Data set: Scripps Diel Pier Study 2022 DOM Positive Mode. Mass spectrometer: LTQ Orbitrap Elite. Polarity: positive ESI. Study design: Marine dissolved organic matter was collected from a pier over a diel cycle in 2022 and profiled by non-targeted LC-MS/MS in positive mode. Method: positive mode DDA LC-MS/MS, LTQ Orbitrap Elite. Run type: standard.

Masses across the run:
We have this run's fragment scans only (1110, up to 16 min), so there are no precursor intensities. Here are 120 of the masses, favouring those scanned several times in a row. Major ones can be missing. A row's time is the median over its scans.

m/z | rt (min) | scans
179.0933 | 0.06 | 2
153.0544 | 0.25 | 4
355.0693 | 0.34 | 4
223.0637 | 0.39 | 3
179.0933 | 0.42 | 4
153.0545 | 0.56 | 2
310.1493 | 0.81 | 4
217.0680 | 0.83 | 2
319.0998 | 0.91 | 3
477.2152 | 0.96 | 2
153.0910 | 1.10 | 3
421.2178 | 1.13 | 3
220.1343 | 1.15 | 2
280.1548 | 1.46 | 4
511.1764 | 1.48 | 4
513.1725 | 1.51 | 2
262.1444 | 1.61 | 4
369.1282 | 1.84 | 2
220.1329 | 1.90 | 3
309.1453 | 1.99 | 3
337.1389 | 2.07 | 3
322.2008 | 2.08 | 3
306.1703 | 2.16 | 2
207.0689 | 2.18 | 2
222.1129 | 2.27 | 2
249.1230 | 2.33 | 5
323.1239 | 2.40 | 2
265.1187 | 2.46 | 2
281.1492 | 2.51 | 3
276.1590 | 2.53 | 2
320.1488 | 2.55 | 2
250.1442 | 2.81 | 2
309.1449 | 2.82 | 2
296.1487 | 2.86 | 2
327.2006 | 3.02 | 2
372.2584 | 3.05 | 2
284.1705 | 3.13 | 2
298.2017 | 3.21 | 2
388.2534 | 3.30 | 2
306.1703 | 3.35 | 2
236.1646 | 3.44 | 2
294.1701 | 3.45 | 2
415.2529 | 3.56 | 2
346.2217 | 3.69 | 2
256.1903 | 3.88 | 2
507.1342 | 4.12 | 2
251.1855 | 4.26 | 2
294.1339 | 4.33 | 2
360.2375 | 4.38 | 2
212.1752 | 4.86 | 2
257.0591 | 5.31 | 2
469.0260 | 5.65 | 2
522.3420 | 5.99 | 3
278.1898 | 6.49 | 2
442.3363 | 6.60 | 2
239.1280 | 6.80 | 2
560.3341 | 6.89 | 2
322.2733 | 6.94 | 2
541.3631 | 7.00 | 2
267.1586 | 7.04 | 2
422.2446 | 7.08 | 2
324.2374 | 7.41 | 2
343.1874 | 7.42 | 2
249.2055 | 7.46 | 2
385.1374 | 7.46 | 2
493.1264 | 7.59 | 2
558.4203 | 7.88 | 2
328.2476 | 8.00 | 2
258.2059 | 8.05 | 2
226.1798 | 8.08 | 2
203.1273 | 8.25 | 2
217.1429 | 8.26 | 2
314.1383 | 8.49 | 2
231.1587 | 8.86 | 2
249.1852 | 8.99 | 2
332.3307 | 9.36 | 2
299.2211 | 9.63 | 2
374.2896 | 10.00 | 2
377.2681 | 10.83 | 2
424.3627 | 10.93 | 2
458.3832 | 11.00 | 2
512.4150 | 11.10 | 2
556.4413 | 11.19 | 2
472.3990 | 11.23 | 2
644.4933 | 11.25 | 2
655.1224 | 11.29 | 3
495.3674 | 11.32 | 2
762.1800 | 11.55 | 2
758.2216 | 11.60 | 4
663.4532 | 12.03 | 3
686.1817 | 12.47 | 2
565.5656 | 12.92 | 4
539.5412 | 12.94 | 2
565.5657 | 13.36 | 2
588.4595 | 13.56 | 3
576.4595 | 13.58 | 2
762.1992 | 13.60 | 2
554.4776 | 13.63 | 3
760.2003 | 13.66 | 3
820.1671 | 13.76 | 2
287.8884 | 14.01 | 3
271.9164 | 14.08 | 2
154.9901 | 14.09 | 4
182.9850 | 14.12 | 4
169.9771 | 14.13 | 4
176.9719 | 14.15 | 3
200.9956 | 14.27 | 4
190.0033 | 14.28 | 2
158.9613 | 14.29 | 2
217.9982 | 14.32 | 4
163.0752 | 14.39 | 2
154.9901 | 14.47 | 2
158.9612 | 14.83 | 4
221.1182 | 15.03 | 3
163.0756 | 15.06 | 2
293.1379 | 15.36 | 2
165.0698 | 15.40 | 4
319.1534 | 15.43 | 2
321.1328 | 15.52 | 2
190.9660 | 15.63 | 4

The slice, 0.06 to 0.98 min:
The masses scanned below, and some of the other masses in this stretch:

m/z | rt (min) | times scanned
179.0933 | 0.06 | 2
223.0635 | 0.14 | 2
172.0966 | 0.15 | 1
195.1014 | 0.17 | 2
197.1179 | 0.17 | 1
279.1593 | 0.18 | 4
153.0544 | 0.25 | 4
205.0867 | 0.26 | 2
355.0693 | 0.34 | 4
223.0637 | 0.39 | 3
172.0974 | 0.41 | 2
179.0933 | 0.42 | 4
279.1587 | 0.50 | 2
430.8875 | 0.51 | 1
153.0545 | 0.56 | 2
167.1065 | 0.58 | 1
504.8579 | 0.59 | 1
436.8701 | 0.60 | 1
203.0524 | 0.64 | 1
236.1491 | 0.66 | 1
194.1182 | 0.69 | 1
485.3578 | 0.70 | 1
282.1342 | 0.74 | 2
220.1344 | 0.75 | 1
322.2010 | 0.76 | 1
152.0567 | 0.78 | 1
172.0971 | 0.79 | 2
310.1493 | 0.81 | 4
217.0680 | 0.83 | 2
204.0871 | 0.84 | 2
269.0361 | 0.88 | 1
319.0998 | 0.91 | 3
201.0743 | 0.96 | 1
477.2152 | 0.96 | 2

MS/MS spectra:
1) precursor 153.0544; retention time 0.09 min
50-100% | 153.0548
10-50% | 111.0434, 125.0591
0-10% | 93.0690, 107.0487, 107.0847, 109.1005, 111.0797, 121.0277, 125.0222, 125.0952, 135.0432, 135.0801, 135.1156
Composition C8H9O3+; not identified further.
Assigned peaks:
  m/z 107.0487 C7H7O+ (loss of CH2O2)
  m/z 111.0434 C6H7O2+ (loss of C2H2O)
  m/z 121.0277 C7H5O2+ (loss of CH4O)
  m/z 125.0222 C6H5O3+ (loss of C2H4)
  m/z 125.0591 C7H9O2+ (loss of CO)
  m/z 135.0432 C8H7O2+ (loss of H2O)
  m/z 153.0548 C8H9O3+ (precursor)

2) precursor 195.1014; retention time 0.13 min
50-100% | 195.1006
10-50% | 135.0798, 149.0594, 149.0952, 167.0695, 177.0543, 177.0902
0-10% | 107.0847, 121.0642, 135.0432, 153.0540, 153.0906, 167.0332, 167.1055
Composition C11H15O3+; not identified further.
Assigned peaks:
  m/z 107.0847 C8H11+ (loss of C3H4O3)
  m/z 121.0642 C8H9O+ (loss of C3H6O2)
  m/z 135.0432 C8H7O2+ (loss of C3H8O)
  m/z 135.0798 C9H11O+ (loss of C2H4O2)
  m/z 149.0594 C9H9O2+ (loss of C2H6O)
  m/z 149.0952 C10H13O+ (loss of CH2O2)
  m/z 153.0540 C8H9O3+ (loss of C3H6)
  m/z 153.0906 C9H13O2+ (loss of C2H2O)
  m/z 167.0695 C9H11O3+ (loss of C2H4)
  m/z 167.1055 C10H15O2+ (loss of CO)
  m/z 177.0902 C11H13O2+ (loss of H2O)
  m/z 195.1006 C11H15O3+ (precursor)

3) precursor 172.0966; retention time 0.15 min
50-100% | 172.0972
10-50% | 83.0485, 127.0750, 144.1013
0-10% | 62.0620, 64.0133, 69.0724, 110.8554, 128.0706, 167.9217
Ion C8H14NO3+, likely [M+H]+ of C8H13NO3; structure open.
Assigned peaks:
  m/z 83.0485 C5H7O+ (loss of C3H7NO2)
  m/z 127.0750 C7H11O2+ (loss of CH3NO)
  m/z 128.0706 C6H10NO2+ (loss of C2H4O)
  m/z 144.1013 C7H14NO2+ (loss of CO)
  m/z 172.0972 C8H14NO3+ (precursor)
Structure candidates for C8H13NO3 [M+H]+, most likely first:
  1,4-dioxa-8-azaspiro[4.5]decane-8-carbaldehyde, O=CN1CCC2(CC1)OCCO2, p=0.35
  1,4-dioxa-9-azaspiro[4.5]decane-9-carbaldehyde, O=CN1CCCC2(C1)OCCO2, p=0.07
  none of these, p=0.58

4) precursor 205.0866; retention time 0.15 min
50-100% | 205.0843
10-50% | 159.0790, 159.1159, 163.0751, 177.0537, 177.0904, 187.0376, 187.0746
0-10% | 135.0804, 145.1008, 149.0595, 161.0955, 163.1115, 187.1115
Composition C12H13O3+; not identified further.
Assigned peaks:
  m/z 135.0804 C9H11O+ (loss of C3H2O2)
  m/z 149.0595 C9H9O2+ (loss of C3H4O)
  m/z 159.0790 C11H11O+ (loss of CH2O2)
  m/z 161.0955 C11H13O+ (loss of CO2)
  m/z 163.0751 C10H11O2+ (loss of C2H2O)
  m/z 177.0537 C10H9O3+ (loss of C2H4)
  m/z 177.0904 C11H13O2+ (loss of CO)
  m/z 187.0746 C12H11O2+ (loss of H2O)
  m/z 205.0843 C12H13O3+ (precursor)

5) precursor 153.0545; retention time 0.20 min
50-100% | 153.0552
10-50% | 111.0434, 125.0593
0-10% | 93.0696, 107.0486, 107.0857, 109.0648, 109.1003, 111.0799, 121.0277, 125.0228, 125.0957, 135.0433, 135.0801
Composition C8H9O3+; not identified further.
Assigned peaks:
  m/z 107.0486 C7H7O+ (loss of CH2O2)
  m/z 109.0648 C7H9O+ (loss of CO2)
  m/z 111.0434 C6H7O2+ (loss of C2H2O)
  m/z 121.0277 C7H5O2+ (loss of CH4O)
  m/z 125.0228 C6H5O3+ (loss of C2H4)
  m/z 125.0593 C7H9O2+ (loss of CO)
  m/z 135.0433 C8H7O2+ (loss of H2O)
  m/z 153.0552 C8H9O3+ (precursor)

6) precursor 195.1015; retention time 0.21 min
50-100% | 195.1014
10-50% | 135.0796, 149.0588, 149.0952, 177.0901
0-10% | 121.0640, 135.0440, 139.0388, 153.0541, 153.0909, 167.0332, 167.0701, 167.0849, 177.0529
Composition C11H15O3+; not identified further.
Assigned peaks:
  m/z 121.0640 C8H9O+ (loss of C3H6O2)
  m/z 135.0440 C8H7O2+ (loss of C3H8O)
  m/z 135.0796 C9H11O+ (loss of C2H4O2)
  m/z 139.0388 C7H7O3+ (loss of C4H8)
  m/z 149.0588 C9H9O2+ (loss of C2H6O)
  m/z 149.0952 C10H13O+ (loss of CH2O2)
  m/z 153.0541 C8H9O3+ (loss of C3H6)
  m/z 153.0909 C9H13O2+ (loss of C2H2O)
  m/z 167.0701 C9H11O3+ (loss of C2H4)
  m/z 177.0901 C11H13O2+ (loss of H2O)
  m/z 195.1014 C11H15O3+ (precursor)

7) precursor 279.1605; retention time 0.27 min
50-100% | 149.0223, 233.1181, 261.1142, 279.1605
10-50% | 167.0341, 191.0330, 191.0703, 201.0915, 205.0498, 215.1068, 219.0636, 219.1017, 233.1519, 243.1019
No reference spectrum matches. No formula scored well. Mass differences fit C2H6O to 233.1181.

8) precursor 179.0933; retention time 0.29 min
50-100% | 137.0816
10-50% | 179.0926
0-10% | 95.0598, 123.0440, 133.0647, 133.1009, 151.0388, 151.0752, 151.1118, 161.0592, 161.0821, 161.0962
Ion C8H11N4O+, likely [M+H]+ of C8H10N4O; structure open.
Assigned peaks:
  m/z 137.0816 C6H9N4+ (loss of C2H2O)
  m/z 179.0926 C8H11N4O+ (precursor)

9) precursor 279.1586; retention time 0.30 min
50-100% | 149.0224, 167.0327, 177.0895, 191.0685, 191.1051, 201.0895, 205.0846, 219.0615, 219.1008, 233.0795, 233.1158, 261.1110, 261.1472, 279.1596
Ion C16H23O4+, likely [M+H]+ of C16H22O4; structure open.
Assigned peaks:
  m/z 149.0224 C8H5O3+ (loss of C8H18O)
  m/z 167.0327 C8H7O4+ (loss of C8H16)
  m/z 177.0895 C11H13O2+ (loss of C5H10O2)
  m/z 191.0685 C11H11O3+ (loss of C5H12O)
  m/z 191.1051 C12H15O2+ (loss of C4H8O2)
  m/z 201.0895 C13H13O2+
  m/z 205.0846 C12H13O3+ (loss of C4H10O)
  m/z 219.1008 C13H15O3+ (loss of C3H8O)
  m/z 233.1158 C14H17O3+ (loss of C2H6O)
  m/z 261.1472 C16H21O3+ (loss of H2O)
  m/z 279.1596 C16H23O4+ (precursor)
Structure candidates for C16H22O4 [M+H]+, most likely first:
  Dibutyl phthalate, CCCCOC(=O)c1ccccc1C(=O)OCCCC, p=0.16
  Dibutyl terephthalate, CCCCOC(=O)c1ccc(C(=O)OCCCC)cc1, p=0.05
  none of these, p=0.79

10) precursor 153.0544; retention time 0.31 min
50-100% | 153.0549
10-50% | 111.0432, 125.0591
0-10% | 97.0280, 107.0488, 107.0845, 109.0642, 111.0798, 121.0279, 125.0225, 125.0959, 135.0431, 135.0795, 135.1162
Composition C8H9O3+; not identified further.
Assigned peaks:
  m/z 97.0280 C5H5O2+ (loss of C3H4O)
  m/z 107.0488 C7H7O+ (loss of CH2O2)
  m/z 109.0642 C7H9O+ (loss of CO2)
  m/z 111.0432 C6H7O2+ (loss of C2H2O)
  m/z 121.0279 C7H5O2+ (loss of CH4O)
  m/z 125.0225 C6H5O3+ (loss of C2H4)
  m/z 125.0591 C7H9O2+ (loss of CO)
  m/z 135.0431 C8H7O2+ (loss of H2O)
  m/z 153.0549 C8H9O3+ (precursor)

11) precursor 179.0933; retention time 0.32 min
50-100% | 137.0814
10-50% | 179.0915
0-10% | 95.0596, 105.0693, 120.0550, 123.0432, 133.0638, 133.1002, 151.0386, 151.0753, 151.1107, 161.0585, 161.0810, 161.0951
Ion C8H11N4O+, likely [M+H]+ of C8H10N4O; structure open.
Assigned peaks:
  m/z 137.0814 C6H9N4+ (loss of C2H2O)
  m/z 179.0915 C8H11N4O+ (precursor)

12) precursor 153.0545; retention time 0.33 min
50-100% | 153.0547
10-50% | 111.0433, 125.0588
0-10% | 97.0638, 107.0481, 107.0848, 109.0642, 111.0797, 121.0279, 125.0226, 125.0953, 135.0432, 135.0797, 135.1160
Composition C8H9O3+; not identified further.
Assigned peaks:
  m/z 97.0638 C6H9O+ (loss of C2O2)
  m/z 107.0481 C7H7O+ (loss of CH2O2)
  m/z 109.0642 C7H9O+ (loss of CO2)
  m/z 111.0433 C6H7O2+ (loss of C2H2O)
  m/z 121.0279 C7H5O2+ (loss of CH4O)
  m/z 125.0226 C6H5O3+ (loss of C2H4)
  m/z 125.0588 C7H9O2+ (loss of CO)
  m/z 135.0432 C8H7O2+ (loss of H2O)
  m/z 153.0547 C8H9O3+ (precursor)

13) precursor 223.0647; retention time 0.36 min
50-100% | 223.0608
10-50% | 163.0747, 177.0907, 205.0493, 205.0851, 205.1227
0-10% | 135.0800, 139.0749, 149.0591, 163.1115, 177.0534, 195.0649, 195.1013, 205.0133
Likely calcium adduct ion: CaC10H15O3+.

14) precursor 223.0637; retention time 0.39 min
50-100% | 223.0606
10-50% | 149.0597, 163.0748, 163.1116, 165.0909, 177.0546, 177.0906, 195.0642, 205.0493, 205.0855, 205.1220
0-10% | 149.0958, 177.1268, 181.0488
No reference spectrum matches. No formula scored well.

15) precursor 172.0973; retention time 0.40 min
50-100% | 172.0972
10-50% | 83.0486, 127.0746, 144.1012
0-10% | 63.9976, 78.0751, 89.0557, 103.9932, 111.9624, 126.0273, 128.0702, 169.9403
Ion C8H14NO3+, likely [M+H]+ of C8H13NO3; structure open.
Assigned peaks:
  m/z 83.0486 C5H7O+ (loss of C3H7NO2)
  m/z 127.0746 C7H11O2+ (loss of CH3NO)
  m/z 128.0702 C6H10NO2+ (loss of C2H4O)
  m/z 144.1012 C7H14NO2+ (loss of CO)
  m/z 172.0972 C8H14NO3+ (precursor)
Structure candidates for C8H13NO3 [M+H]+, most likely first:
  1,4-dioxa-8-azaspiro[4.5]decane-8-carbaldehyde, O=CN1CCC2(CC1)OCCO2, p=0.35
  1,4-dioxa-9-azaspiro[4.5]decane-9-carbaldehyde, O=CN1CCCC2(C1)OCCO2, p=0.07
  none of these, p=0.58

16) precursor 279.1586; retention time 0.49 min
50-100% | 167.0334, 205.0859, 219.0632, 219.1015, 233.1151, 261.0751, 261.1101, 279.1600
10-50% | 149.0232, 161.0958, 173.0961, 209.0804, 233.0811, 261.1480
Ion C16H23O4+, likely [M+H]+ of C16H22O4; structure open.
Assigned peaks:
  m/z 149.0232 C8H5O3+ (loss of C8H18O)
  m/z 161.0958 C11H13O+ (loss of C5H10O3)
  m/z 167.0334 C8H7O4+ (loss of C8H16)
  m/z 173.0961 C12H13O+ (loss of C4H10O3)
  m/z 205.0859 C12H13O3+ (loss of C4H10O)
  m/z 209.0804 C11H13O4+ (loss of C5H10)
  m/z 233.1151 C14H17O3+ (loss of C2H6O)
  m/z 261.1480 C16H21O3+ (loss of H2O)
  m/z 279.1600 C16H23O4+ (precursor)
Structure candidates for C16H22O4 [M+H]+, most likely first:
  Diisobutyl phthalate, CC(C)COC(=O)c1ccccc1C(=O)OCC(C)C, p=0.13
  CC(C)=CCC1=C(O)C(O)(CC=C(C)C)C(=O)C=C1O, p=0.04
  none of these, p=0.83

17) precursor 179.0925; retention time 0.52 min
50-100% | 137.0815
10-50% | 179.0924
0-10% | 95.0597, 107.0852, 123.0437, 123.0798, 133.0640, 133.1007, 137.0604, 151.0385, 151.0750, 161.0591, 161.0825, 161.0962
Tentative composition C8H11N4O+.
Assigned peaks:
  m/z 137.0815 C6H9N4+ (loss of C2H2O)
  m/z 179.0924 C8H11N4O+ (precursor)

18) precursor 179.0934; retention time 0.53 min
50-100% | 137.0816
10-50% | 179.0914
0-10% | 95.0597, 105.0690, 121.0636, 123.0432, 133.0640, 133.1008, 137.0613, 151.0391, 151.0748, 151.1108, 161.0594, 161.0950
Tentative composition C8H11N4O+.
Assigned peaks:
  m/z 95.0597 C5H7N2+ (loss of C3H4N2O)
  m/z 137.0816 C6H9N4+ (loss of C2H2O)
  m/z 179.0914 C8H11N4O+ (precursor)

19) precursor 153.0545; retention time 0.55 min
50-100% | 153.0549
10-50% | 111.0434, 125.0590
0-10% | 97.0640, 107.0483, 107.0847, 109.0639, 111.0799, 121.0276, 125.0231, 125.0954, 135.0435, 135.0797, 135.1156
Composition C8H9O3+; not identified further.
Assigned peaks:
  m/z 97.0640 C6H9O+ (loss of C2O2)
  m/z 107.0483 C7H7O+ (loss of CH2O2)
  m/z 109.0639 C7H9O+ (loss of CO2)
  m/z 111.0434 C6H7O2+ (loss of C2H2O)
  m/z 121.0276 C7H5O2+ (loss of CH4O)
  m/z 125.0231 C6H5O3+ (loss of C2H4)
  m/z 125.0590 C7H9O2+ (loss of CO)
  m/z 135.0435 C8H7O2+ (loss of H2O)
  m/z 153.0549 C8H9O3+ (precursor)

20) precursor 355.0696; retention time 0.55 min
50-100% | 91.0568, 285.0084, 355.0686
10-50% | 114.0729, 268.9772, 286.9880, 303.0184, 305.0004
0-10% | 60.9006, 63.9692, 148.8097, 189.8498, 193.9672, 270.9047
Reads as inorganic or metal-containing ion. A better scan would help confirm this.

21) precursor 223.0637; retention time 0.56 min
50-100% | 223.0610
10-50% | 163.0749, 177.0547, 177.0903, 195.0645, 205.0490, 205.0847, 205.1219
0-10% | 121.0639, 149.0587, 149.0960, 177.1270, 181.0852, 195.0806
Likely calcium adduct ion: CaC10H15O3+.

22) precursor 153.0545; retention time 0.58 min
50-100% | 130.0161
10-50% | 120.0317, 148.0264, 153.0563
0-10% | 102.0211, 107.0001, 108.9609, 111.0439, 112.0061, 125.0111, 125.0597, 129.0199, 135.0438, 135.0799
Tentative composition C8H9O3+. A better scan would help confirm this. Much of the strong signal is not assigned to this ion.

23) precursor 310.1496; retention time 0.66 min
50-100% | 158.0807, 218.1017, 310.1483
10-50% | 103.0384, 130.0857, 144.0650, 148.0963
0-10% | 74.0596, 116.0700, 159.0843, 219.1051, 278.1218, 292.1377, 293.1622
Ion C12H24NO8+, likely [M+H]+ of C12H23NO8; structure open.
Assigned peaks:
  m/z 74.0596 C3H8NO+
  m/z 103.0384 C4H7O3+
  m/z 116.0700 C5H10NO2+ (loss of C7H14O6)
  m/z 130.0857 C6H12NO2+ (loss of C6H12O6)
  m/z 144.0650 C6H10NO3+ (loss of C6H14O5)
  m/z 148.0963 C6H14NO3+ (loss of C6H10O5)
  m/z 158.0807 C7H12NO3+ (loss of C5H12O5)
  m/z 218.1017 C9H16NO5+ (loss of C3H8O3)
  m/z 278.1218 C11H20NO7+ (loss of CH4O)
  m/z 292.1377 C12H22NO7+ (loss of H2O)
  m/z 310.1483 C12H24NO8+ (precursor)
Structure candidates for C12H23NO8 [M+H]+, most likely first:
  COC1OC(CC2(CO)NCC(O)C2O)C(O)C(O)C1O, p=0.07
  COC1OC(CN2CC(O)C(O)C2CO)C(O)C(O)C1O, p=0.05
  none of these, p=0.88

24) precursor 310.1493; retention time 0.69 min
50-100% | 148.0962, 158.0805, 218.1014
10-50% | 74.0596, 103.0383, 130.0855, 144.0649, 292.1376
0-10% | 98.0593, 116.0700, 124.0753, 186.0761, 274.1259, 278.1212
Composition C12H24NO8+; not identified further.
Assigned peaks:
  m/z 74.0596 C3H8NO+
  m/z 103.0383 C4H7O3+
  m/z 116.0700 C5H10NO2+ (loss of C7H14O6)
  m/z 130.0855 C6H12NO2+ (loss of C6H12O6)
  m/z 144.0649 C6H10NO3+ (loss of C6H14O5)
  m/z 148.0962 C6H14NO3+ (loss of C6H10O5)
  m/z 158.0805 C7H12NO3+ (loss of C5H12O5)
  m/z 218.1014 C9H16NO5+ (loss of C3H8O3)
  m/z 278.1212 C11H20NO7+ (loss of CH4O)
  m/z 292.1376 C12H22NO7+ (loss of H2O)

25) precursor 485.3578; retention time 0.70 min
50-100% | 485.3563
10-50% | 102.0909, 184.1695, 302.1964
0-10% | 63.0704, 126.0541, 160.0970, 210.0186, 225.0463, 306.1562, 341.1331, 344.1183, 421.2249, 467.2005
Tentative composition C26H49N2O6+.
Assigned peaks:
  m/z 102.0909 C5H12NO+
  m/z 126.0541 C6H8NO2+
  m/z 160.0970 C7H14NO3+
  m/z 184.1695 C11H22NO+
  m/z 485.3563 C26H49N2O6+ (precursor)
Structure candidates for C26H48N2O6 [M+H]+, most likely first:
  CC(O)N1C(C)(C)CC(OC(=O)CCC(=O)OC2CC(C)(C)N(C(C)O)C(C)(C)C2)CC1(C)C, p=0.17
  CC1(C)CC(OC(=O)CCC(=O)OC2CC(C)(C)N(CCO)C(C)(C)C2)CC(C)(C)N1CCO, p=0.13
  CCON1C(C)(C)CC(OC(=O)CCC(=O)OC2CC(C)(C)N(OCC)C(C)(C)C2)CC1(C)C, p=0.08
  none of these, p=0.62

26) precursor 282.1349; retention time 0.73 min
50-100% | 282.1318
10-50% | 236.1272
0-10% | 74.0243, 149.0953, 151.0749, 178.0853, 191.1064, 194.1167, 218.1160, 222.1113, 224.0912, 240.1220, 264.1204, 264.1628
Ion C14H20NO5+, likely [M+H]+ of C14H19NO5; structure open.
Assigned peaks:
  m/z 149.0953 C10H13O+ (loss of C4H7NO4)
  m/z 151.0749 C9H11O2+ (loss of C5H9NO3)
  m/z 178.0853 C10H12NO2+ (loss of C4H8O3)
  m/z 191.1064 C12H15O2+ (loss of C2H5NO3)
  m/z 194.1167 C11H16NO2+ (loss of C3H4O3)
  m/z 218.1160 C13H16NO2+ (loss of CH2O2 + H2O)
  m/z 222.1113 C12H16NO3+ (loss of C2H4O2)
  m/z 224.0912 C11H14NO4+ (loss of C3H6O)
  m/z 236.1272 C13H18NO3+ (loss of CH2O2)
  m/z 240.1220 C12H18NO4+ (loss of C2H2O)
  m/z 282.1318 C14H20NO5+ (precursor)

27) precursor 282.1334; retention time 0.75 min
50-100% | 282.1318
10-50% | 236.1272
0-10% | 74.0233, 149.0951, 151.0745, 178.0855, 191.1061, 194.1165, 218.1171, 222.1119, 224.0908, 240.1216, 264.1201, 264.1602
Ion C14H20NO5+, likely [M+H]+ of C14H19NO5; structure open. Likely class: Carboxylic acids and derivatives.
Assigned peaks:
  m/z 74.0233 C2H4NO2+
  m/z 149.0951 C10H13O+ (loss of C4H7NO4)
  m/z 151.0745 C9H11O2+ (loss of C5H9NO3)
  m/z 178.0855 C10H12NO2+ (loss of C4H8O3)
  m/z 191.1061 C12H15O2+ (loss of C2H5NO3)
  m/z 194.1165 C11H16NO2+ (loss of C3H4O3)
  m/z 222.1119 C12H16NO3+ (loss of C2H4O2)
  m/z 224.0908 C11H14NO4+ (loss of C3H6O)
  m/z 236.1272 C13H18NO3+ (loss of CH2O2)
  m/z 240.1216 C12H18NO4+ (loss of C2H2O)
  m/z 282.1318 C14H20NO5+ (precursor)
Structure candidates for C14H19NO5 [M+H]+, most likely first:
  CC(=O)C=CC=C(C)C1CNC(C(=O)O)C1CC(=O)O (in silico), p=0.22
  none of these, p=0.78

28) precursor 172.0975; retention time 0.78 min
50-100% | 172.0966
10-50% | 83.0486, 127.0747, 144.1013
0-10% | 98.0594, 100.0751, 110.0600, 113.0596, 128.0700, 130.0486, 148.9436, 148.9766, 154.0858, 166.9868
Ion C8H14NO3+, likely [M+H]+ of C8H13NO3; structure open.
Assigned peaks:
  m/z 83.0486 C5H7O+ (loss of C3H7NO2)
  m/z 98.0594 C5H8NO+ (loss of C3H6O2)
  m/z 100.0751 C5H10NO+ (loss of C3H4O2)
  m/z 110.0600 C6H8NO+ (loss of C2H6O2)
  m/z 113.0596 C6H9O2+ (loss of C2H5NO)
  m/z 127.0747 C7H11O2+ (loss of CH3NO)
  m/z 128.0700 C6H10NO2+ (loss of C2H4O)
  m/z 144.1013 C7H14NO2+ (loss of CO)
  m/z 154.0858 C8H12NO2+ (loss of H2O)
  m/z 172.0966 C8H14NO3+ (precursor)
Structure candidates for C8H13NO3 [M+H]+, most likely first:
  1,4-dioxa-8-azaspiro[4.5]decane-8-carbaldehyde, O=CN1CCC2(CC1)OCCO2, p=0.36
  1,4-dioxa-9-azaspiro[4.5]decane-9-carbaldehyde, O=CN1CCCC2(C1)OCCO2, p=0.07
  none of these, p=0.57

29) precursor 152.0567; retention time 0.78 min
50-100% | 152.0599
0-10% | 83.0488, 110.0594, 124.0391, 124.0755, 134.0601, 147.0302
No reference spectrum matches. No formula scored well. Small ions: 124.0391 C6H6NO2+, 110.0594 C6H8NO+, 83.0488 C5H7O+.

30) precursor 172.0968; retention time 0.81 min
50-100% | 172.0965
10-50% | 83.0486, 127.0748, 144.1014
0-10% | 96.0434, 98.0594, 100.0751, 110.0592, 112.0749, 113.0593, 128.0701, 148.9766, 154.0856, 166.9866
Tentative composition C8H14NO3+.
Assigned peaks:
  m/z 83.0486 C5H7O+ (loss of C3H7NO2)
  m/z 96.0434 C5H6NO+ (loss of C3H8O2)
  m/z 98.0594 C5H8NO+ (loss of C3H6O2)
  m/z 100.0751 C5H10NO+ (loss of C3H4O2)
  m/z 110.0592 C6H8NO+ (loss of C2H6O2)
  m/z 112.0749 C6H10NO+ (loss of C2H4O2)
  m/z 113.0593 C6H9O2+ (loss of C2H5NO)
  m/z 127.0748 C7H11O2+ (loss of CH3NO)
  m/z 128.0701 C6H10NO2+ (loss of C2H4O)
  m/z 144.1014 C7H14NO2+ (loss of CO)
  m/z 154.0856 C8H12NO2+ (loss of H2O)
  m/z 172.0965 C8H14NO3+ (precursor)

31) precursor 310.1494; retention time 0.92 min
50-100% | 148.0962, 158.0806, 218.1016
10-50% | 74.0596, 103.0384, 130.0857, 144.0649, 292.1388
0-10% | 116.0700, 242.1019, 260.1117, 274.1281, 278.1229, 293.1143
Composition C12H24NO8+; not identified further.
Assigned peaks:
  m/z 74.0596 C3H8NO+
  m/z 103.0384 C4H7O3+
  m/z 116.0700 C5H10NO2+ (loss of C7H14O6)
  m/z 130.0857 C6H12NO2+ (loss of C6H12O6)
  m/z 144.0649 C6H10NO3+ (loss of C6H14O5)
  m/z 148.0962 C6H14NO3+ (loss of C6H10O5)
  m/z 158.0806 C7H12NO3+ (loss of C5H12O5)
  m/z 218.1016 C9H16NO5+ (loss of C3H8O3)
  m/z 260.1117 C11H18NO6+
  m/z 274.1281 C12H20NO6+ (loss of 2 H2O)
  m/z 278.1229 C11H20NO7+ (loss of CH4O)
  m/z 292.1388 C12H22NO7+ (loss of H2O)

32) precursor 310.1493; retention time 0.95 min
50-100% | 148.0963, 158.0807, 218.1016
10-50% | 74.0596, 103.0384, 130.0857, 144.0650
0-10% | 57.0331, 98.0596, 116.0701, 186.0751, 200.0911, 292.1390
Composition C12H24NO8+; not identified further.
Assigned peaks:
  m/z 74.0596 C3H8NO+
  m/z 103.0384 C4H7O3+
  m/z 130.0857 C6H12NO2+ (loss of C6H12O6)
  m/z 144.0650 C6H10NO3+ (loss of C6H14O5)
  m/z 148.0963 C6H14NO3+ (loss of C6H10O5)
  m/z 158.0807 C7H12NO3+ (loss of C5H12O5)
  m/z 218.1016 C9H16NO5+ (loss of C3H8O3)

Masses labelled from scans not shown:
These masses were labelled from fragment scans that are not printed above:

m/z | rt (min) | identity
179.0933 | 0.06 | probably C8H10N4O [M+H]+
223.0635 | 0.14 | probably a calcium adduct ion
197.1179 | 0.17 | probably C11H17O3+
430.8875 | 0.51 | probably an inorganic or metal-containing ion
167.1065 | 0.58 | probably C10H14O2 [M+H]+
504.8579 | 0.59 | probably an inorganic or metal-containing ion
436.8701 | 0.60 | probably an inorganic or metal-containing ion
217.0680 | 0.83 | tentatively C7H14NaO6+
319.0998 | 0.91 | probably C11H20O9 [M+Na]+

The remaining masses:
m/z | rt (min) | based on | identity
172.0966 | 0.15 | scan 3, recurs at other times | probably C8H13NO3 [M+H]+ (perhaps background, or a peak's tail)
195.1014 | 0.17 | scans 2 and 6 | C11H15O3+
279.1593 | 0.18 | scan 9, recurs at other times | probably C16H22O4 [M+H]+ (perhaps background, or a peak's tail)
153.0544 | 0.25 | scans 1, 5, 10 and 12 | C8H9O3+
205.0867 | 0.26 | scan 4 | C12H13O3+
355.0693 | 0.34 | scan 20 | probably an inorganic or metal-containing ion
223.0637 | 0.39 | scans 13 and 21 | probably a calcium adduct ion
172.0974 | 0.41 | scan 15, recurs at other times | probably C8H13NO3 [M+H]+ (perhaps background, or a peak's tail)
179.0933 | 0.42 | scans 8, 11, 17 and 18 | probably C8H10N4O [M+H]+
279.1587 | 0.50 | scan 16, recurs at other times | probably C16H22O4 [M+H]+ (perhaps background, or a peak's tail)
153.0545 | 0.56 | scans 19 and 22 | C8H9O3+
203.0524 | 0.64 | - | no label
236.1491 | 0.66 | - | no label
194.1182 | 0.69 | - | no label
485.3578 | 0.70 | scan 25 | tentatively C26H49N2O6+
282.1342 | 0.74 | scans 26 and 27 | probably C14H19NO5 [M+H]+
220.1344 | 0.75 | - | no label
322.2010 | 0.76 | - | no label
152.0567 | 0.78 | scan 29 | no label
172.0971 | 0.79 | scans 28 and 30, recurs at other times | probably C8H13NO3 [M+H]+ (perhaps background, or a peak's tail)
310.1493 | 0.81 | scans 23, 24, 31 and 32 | probably C12H23NO8 [M+H]+
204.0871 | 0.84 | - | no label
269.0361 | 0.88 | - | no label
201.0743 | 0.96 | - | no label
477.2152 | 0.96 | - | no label